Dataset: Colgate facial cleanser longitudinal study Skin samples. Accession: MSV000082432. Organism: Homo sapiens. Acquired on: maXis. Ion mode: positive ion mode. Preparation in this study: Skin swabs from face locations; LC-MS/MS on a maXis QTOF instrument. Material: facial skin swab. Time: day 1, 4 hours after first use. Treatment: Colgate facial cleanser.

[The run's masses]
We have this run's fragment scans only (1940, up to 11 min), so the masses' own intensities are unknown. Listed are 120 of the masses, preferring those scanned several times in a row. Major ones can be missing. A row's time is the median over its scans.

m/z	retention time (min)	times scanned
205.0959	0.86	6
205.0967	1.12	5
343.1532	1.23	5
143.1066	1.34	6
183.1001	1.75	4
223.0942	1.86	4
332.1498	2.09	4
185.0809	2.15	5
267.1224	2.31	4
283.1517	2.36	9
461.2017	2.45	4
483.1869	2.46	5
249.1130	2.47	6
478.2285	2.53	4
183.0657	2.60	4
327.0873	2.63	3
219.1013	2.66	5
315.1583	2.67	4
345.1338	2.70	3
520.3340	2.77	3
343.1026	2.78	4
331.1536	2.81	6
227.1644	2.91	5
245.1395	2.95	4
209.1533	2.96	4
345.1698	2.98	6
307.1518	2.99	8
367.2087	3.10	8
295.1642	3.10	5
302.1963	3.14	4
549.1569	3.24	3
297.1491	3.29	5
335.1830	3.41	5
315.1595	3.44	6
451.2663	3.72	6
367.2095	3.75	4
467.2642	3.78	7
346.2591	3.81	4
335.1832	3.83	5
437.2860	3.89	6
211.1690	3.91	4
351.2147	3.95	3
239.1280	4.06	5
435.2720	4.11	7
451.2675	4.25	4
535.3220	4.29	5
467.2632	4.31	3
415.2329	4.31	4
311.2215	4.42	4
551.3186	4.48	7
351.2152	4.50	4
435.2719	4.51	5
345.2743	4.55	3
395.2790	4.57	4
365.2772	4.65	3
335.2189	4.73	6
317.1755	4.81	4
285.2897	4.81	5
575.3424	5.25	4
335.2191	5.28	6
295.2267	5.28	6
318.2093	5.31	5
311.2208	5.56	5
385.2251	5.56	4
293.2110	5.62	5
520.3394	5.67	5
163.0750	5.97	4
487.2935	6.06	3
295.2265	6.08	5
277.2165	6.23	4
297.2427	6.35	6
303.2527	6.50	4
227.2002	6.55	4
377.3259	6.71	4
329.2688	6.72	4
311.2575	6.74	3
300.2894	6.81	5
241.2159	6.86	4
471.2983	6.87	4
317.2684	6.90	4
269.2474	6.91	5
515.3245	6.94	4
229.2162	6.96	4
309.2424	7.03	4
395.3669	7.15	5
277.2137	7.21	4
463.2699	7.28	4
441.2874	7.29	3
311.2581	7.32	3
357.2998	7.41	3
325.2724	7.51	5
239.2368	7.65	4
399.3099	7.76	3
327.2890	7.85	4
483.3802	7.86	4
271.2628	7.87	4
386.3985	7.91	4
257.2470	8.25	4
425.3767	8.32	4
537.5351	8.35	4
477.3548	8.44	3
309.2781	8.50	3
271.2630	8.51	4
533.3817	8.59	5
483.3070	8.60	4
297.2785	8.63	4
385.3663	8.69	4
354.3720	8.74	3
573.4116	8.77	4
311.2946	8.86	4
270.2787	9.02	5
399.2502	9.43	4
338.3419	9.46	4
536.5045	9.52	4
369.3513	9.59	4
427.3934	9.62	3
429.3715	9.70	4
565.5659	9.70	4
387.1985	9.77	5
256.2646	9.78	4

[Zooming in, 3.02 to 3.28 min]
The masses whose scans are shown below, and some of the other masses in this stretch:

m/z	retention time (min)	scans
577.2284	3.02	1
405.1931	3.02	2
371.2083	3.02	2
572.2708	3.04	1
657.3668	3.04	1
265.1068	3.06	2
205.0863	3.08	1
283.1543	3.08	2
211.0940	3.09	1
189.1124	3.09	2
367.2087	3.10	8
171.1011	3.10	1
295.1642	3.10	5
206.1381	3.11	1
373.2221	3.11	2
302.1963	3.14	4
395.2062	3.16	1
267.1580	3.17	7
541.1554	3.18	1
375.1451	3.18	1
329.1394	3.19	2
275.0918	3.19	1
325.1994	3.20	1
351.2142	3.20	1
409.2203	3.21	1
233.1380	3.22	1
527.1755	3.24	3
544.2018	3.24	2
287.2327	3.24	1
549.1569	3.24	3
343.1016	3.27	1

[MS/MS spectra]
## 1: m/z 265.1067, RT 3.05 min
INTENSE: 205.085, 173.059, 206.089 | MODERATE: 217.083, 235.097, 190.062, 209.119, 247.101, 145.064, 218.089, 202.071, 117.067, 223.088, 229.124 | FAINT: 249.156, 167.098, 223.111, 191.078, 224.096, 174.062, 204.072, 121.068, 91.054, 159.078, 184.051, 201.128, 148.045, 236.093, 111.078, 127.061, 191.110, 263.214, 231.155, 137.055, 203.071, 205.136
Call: Ion formula probably C14H17O5+. A better scan would help confirm this.
Annotated peaks: m/z 145.064 C10H9O+; m/z 173.059 C11H9O2+; m/z 205.085 C12H13O3+; m/z 235.097 C13H15O4+

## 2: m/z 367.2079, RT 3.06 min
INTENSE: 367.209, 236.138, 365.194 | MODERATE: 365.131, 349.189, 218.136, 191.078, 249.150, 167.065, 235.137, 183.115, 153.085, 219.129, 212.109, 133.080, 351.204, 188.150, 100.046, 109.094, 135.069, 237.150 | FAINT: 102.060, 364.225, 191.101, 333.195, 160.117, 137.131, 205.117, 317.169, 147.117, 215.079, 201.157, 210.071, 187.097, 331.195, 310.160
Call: Ion formula probably C18H32NaO6+. A better scan would help confirm this.

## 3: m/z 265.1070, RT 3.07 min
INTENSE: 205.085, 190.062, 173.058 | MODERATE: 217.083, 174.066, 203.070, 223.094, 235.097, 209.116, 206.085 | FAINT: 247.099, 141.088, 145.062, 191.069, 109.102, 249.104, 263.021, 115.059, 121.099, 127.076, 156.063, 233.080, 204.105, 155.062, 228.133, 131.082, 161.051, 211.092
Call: The ion is C14H17O5+.
Annotated peaks: m/z 203.070 C12H11O3+; m/z 205.085 C12H13O3+; m/z 209.116 C12H17O3+; m/z 223.094 C12H15O4+; m/z 235.097 C13H15O4+

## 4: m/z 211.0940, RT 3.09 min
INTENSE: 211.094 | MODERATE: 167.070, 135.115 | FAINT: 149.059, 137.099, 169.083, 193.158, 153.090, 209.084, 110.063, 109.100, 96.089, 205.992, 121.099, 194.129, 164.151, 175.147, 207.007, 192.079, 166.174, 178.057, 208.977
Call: The ion is C9H16NaO4+. A better scan would help confirm this.

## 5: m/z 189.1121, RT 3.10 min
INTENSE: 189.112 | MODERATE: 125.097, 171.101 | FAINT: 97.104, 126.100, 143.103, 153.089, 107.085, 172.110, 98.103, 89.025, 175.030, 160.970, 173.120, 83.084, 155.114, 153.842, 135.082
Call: The ion is C9H17O4+. A better scan would help confirm this.
Annotated peaks: m/z 107.085 C8H11+; m/z 125.097 C8H13O+; m/z 171.101 C9H15O3+; m/z 189.112 precursor

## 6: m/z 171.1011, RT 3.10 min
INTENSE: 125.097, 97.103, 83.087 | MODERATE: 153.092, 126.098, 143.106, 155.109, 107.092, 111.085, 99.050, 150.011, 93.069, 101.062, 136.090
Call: The ion is C9H15O3+. A better scan would help confirm this.

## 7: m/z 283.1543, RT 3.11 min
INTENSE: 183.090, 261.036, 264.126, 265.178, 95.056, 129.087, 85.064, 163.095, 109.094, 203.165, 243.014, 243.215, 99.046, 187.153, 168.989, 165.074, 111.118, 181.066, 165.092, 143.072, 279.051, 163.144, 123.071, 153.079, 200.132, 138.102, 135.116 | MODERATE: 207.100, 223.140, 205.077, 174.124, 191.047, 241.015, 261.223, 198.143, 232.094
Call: Ion formula probably C15H23O5+. A better scan would help confirm this. Some main peaks are unassigned, so the spectrum may be mixed.

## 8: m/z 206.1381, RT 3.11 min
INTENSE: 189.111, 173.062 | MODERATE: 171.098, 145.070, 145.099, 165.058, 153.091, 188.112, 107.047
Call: The ion is C9H20NO4+. A better scan would help confirm this.

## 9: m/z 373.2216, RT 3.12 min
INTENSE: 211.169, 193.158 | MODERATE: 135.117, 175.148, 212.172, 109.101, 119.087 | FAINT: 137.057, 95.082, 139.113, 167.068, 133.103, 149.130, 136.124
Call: [M+H]+ of C19H32O7; a weak lead is CC1=C(CCC(C)OC2OC(CO)C(O)C(O)C2O)C(C)(C)CC(=O)C1 or something close to it. Class: Fatty Acyls.
Annotated peaks: m/z 109.101 C8H13+; m/z 135.117 C10H15+; m/z 175.148 C13H19+; m/z 193.158 C13H21O+; m/z 211.169 C13H23O2+

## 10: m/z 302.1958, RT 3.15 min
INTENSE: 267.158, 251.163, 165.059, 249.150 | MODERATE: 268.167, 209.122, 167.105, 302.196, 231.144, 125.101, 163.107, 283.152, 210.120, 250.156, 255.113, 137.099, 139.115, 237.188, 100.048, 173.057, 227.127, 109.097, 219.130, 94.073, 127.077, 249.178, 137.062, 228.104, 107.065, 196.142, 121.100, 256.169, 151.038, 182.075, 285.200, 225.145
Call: Ion formula probably C15H28NO5+.

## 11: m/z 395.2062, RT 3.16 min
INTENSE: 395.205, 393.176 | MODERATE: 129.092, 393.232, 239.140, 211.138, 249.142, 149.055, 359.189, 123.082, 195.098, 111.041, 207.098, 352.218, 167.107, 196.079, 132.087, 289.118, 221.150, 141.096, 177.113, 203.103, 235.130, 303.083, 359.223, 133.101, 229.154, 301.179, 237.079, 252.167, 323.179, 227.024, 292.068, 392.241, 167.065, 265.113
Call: Comes out with scan 9, and the two masses fit one molecule, C19H32O7, as [M+H]+ there and [M+Na]+ here. That would make the ion C19H32NaO7+.

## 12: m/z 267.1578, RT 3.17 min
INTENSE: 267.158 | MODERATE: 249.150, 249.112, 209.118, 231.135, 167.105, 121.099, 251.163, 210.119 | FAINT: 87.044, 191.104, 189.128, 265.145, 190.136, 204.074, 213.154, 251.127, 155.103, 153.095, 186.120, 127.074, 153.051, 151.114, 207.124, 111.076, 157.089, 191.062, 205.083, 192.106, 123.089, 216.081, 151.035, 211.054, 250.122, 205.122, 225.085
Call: Ion C15H23O4+, likely [M+H]+ of C15H22O4; structure open.

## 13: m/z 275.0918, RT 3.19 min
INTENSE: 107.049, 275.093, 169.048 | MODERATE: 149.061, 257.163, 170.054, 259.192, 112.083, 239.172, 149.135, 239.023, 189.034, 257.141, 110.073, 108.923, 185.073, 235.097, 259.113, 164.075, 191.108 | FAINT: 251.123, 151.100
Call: [M+H]+ of C15H14O5; a weak lead is phloretin, O=C(CCc1ccc(O)cc1)c1c(O)cc(O)cc1O or something close to it.

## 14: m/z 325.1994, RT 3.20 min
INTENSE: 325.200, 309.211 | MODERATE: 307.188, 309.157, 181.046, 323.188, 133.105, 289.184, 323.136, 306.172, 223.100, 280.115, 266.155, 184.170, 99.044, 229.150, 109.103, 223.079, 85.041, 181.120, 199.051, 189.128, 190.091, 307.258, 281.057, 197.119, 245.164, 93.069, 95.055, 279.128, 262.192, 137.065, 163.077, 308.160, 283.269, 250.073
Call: Ion formula probably C18H29O5+. The call may need more than this one scan.

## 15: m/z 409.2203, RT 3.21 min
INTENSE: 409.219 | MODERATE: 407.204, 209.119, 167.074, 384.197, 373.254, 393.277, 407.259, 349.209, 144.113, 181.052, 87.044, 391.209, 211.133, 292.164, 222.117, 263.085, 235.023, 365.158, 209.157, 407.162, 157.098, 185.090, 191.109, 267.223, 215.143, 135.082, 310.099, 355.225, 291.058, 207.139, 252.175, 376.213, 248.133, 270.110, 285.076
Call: Precursor loses H2O to 391.209. Fragments with one fitting formula: 87.044 C4H7O2+. Formula: undetermined. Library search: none.

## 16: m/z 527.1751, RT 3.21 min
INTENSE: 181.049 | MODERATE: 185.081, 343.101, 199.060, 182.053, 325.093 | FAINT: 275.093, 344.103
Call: [M+H]+ of C24H30O13; a weak lead is COc1cc(C(=O)OCC2OC(Oc3cc(OC)c(OC)c(OC)c3)C(O)C(O)C2O)cc(OC)c1O or something close to it. Class: Tannins.
Annotated peaks: m/z 181.049 C9H9O4+; m/z 185.081 C9H13O4+; m/z 199.060 C9H11O5+; m/z 325.093 C15H17O8+; m/z 343.101 C15H19O9+
Chance of each structure for C24H30O13 [M+H]+: 0.12 COc1cc(C(=O)OCC2OC(Oc3cc(OC)c(OC)c(OC)c3)C(O)C(O)C2O)cc(OC)c1O; 0.04 COc1cc(OC)c(OC2OC(COC(=O)c3cc(OC)c(O)c(OC)c3)C(O)C(O)C2O)c(OC)c1 (in silico); 0.84 not listed

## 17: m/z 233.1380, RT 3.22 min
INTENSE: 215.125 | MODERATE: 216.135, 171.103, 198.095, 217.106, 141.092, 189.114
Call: The ion is C11H21O5+. A better scan would help confirm this.

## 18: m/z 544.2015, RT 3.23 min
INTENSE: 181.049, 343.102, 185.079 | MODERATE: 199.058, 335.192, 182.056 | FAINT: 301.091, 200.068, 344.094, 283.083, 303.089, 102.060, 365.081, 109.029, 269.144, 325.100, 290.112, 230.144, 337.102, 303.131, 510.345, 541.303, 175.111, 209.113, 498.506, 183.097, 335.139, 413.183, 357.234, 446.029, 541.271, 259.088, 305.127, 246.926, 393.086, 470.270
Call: Comes out with scan 16, and the two masses fit one molecule, C24H30O13, as [M+H]+ there and [M+NH4]+ here. That would make the ion C24H34NO13+.
Annotated peaks: m/z 181.049 C9H9O4+; m/z 199.058 C9H11O5+; m/z 301.091 C13H17O8+; m/z 343.102 C15H19O9+
Chance of each structure for C24H30O13 [M+NH4]+: 0.20 COc1cc(C(=O)OCC2OC(Oc3cc(OC)c(OC)c(OC)c3)C(O)C(O)C2O)cc(OC)c1O; 0.80 not listed

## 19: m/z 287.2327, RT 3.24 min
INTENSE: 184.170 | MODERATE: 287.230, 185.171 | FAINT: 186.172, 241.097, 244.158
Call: Likely carboxymethyl-dimethyl-[3-(octanoylamino)propyl]azanium, CCCCCCCC(=O)NCCC[N+](C)(C)CC(=O)[O-] (C15H30N2O3, [M+H]+). A better scan would help confirm this.
Annotated peaks: m/z 184.170 C11H22NO+ (*CCCNC(=O)CCCCCCC); m/z 287.230 precursor
Chance of each structure for C15H30N2O3 [M+H]+: 0.73 carboxymethyl-dimethyl-[3-(octanoylamino)propyl]azanium, CCCCCCCC(=O)NCCC[N+](C)(C)CC(=O)[O-]; 0.27 not listed

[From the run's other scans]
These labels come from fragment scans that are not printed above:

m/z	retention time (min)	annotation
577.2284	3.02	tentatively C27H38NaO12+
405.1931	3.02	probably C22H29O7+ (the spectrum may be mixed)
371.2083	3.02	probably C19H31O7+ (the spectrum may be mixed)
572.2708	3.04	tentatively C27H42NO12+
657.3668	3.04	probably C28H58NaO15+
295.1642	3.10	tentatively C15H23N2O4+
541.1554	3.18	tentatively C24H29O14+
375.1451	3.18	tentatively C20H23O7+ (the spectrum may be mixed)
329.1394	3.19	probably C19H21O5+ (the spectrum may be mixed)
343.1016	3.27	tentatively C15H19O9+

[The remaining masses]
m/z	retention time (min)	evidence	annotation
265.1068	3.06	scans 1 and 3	tentatively C14H17O5+
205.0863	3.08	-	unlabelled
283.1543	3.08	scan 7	tentatively C15H23O5+ (the spectrum may be mixed)
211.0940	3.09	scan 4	probably C9H16NaO4+
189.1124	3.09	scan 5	probably C9H17O4+
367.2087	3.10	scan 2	tentatively C18H32NaO6+
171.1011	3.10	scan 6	probably C9H15O3+
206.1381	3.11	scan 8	probably C9H20NO4+
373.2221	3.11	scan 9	tentatively CC1=C(CCC(C)OC2OC(CO)C(O)C(O)C2O)C(C)(C)CC(=O)C1 or an isomer, C19H32O7 [M+H]+
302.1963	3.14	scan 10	tentatively C15H28NO5+
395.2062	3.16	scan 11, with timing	probably [M+Na]+ of the molecule that gives 373.2221 (C19H32O7)
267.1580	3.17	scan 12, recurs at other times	probably C15H22O4 [M+H]+ (perhaps background, or a peak's tail)
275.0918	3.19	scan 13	tentatively phloretin or an isomer, C15H14O5 [M+H]+
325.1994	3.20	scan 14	tentatively C18H29O5+
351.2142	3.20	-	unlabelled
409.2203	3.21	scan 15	unlabelled
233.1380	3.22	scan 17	probably C11H21O5+
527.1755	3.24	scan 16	tentatively COc1cc(C(=O)OCC2OC(Oc3cc(OC)c(OC)c(OC)c3)C(O)C(O)C2O)cc(OC)c1O or an isomer, C24H30O13 [M+H]+
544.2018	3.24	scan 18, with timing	probably [M+NH4]+ of the molecule that gives 527.1755 (C24H30O13)
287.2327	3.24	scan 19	likely carboxymethyl-dimethyl-[3-(octanoylamino)propyl]azanium, C15H30N2O3 [M+H]+, usually a lab contaminant
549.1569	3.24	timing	probably [M+Na]+ of the molecule that gives 527.1755 (C24H30O13)

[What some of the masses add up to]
- At 3.11 min, 2 masses probably come from one molecule, tentatively CC1=C(CCC(C)OC2OC(CO)C(O)C(O)C2O)C(C)(C)CC(=O)C1 or an isomer (C19H32O7): 373.2221 [M+H]+ and 395.2062 [M+Na]+.
- At 3.24 min, 3 masses probably come from one molecule, tentatively COc1cc(C(=O)OCC2OC(Oc3cc(OC)c(OC)c(OC)c3)C(O)C(O)C2O)cc(OC)c1O or an isomer (C24H30O13): 527.1755 [M+H]+, 549.1569 [M+Na]+ and 544.2018 [M+NH4]+.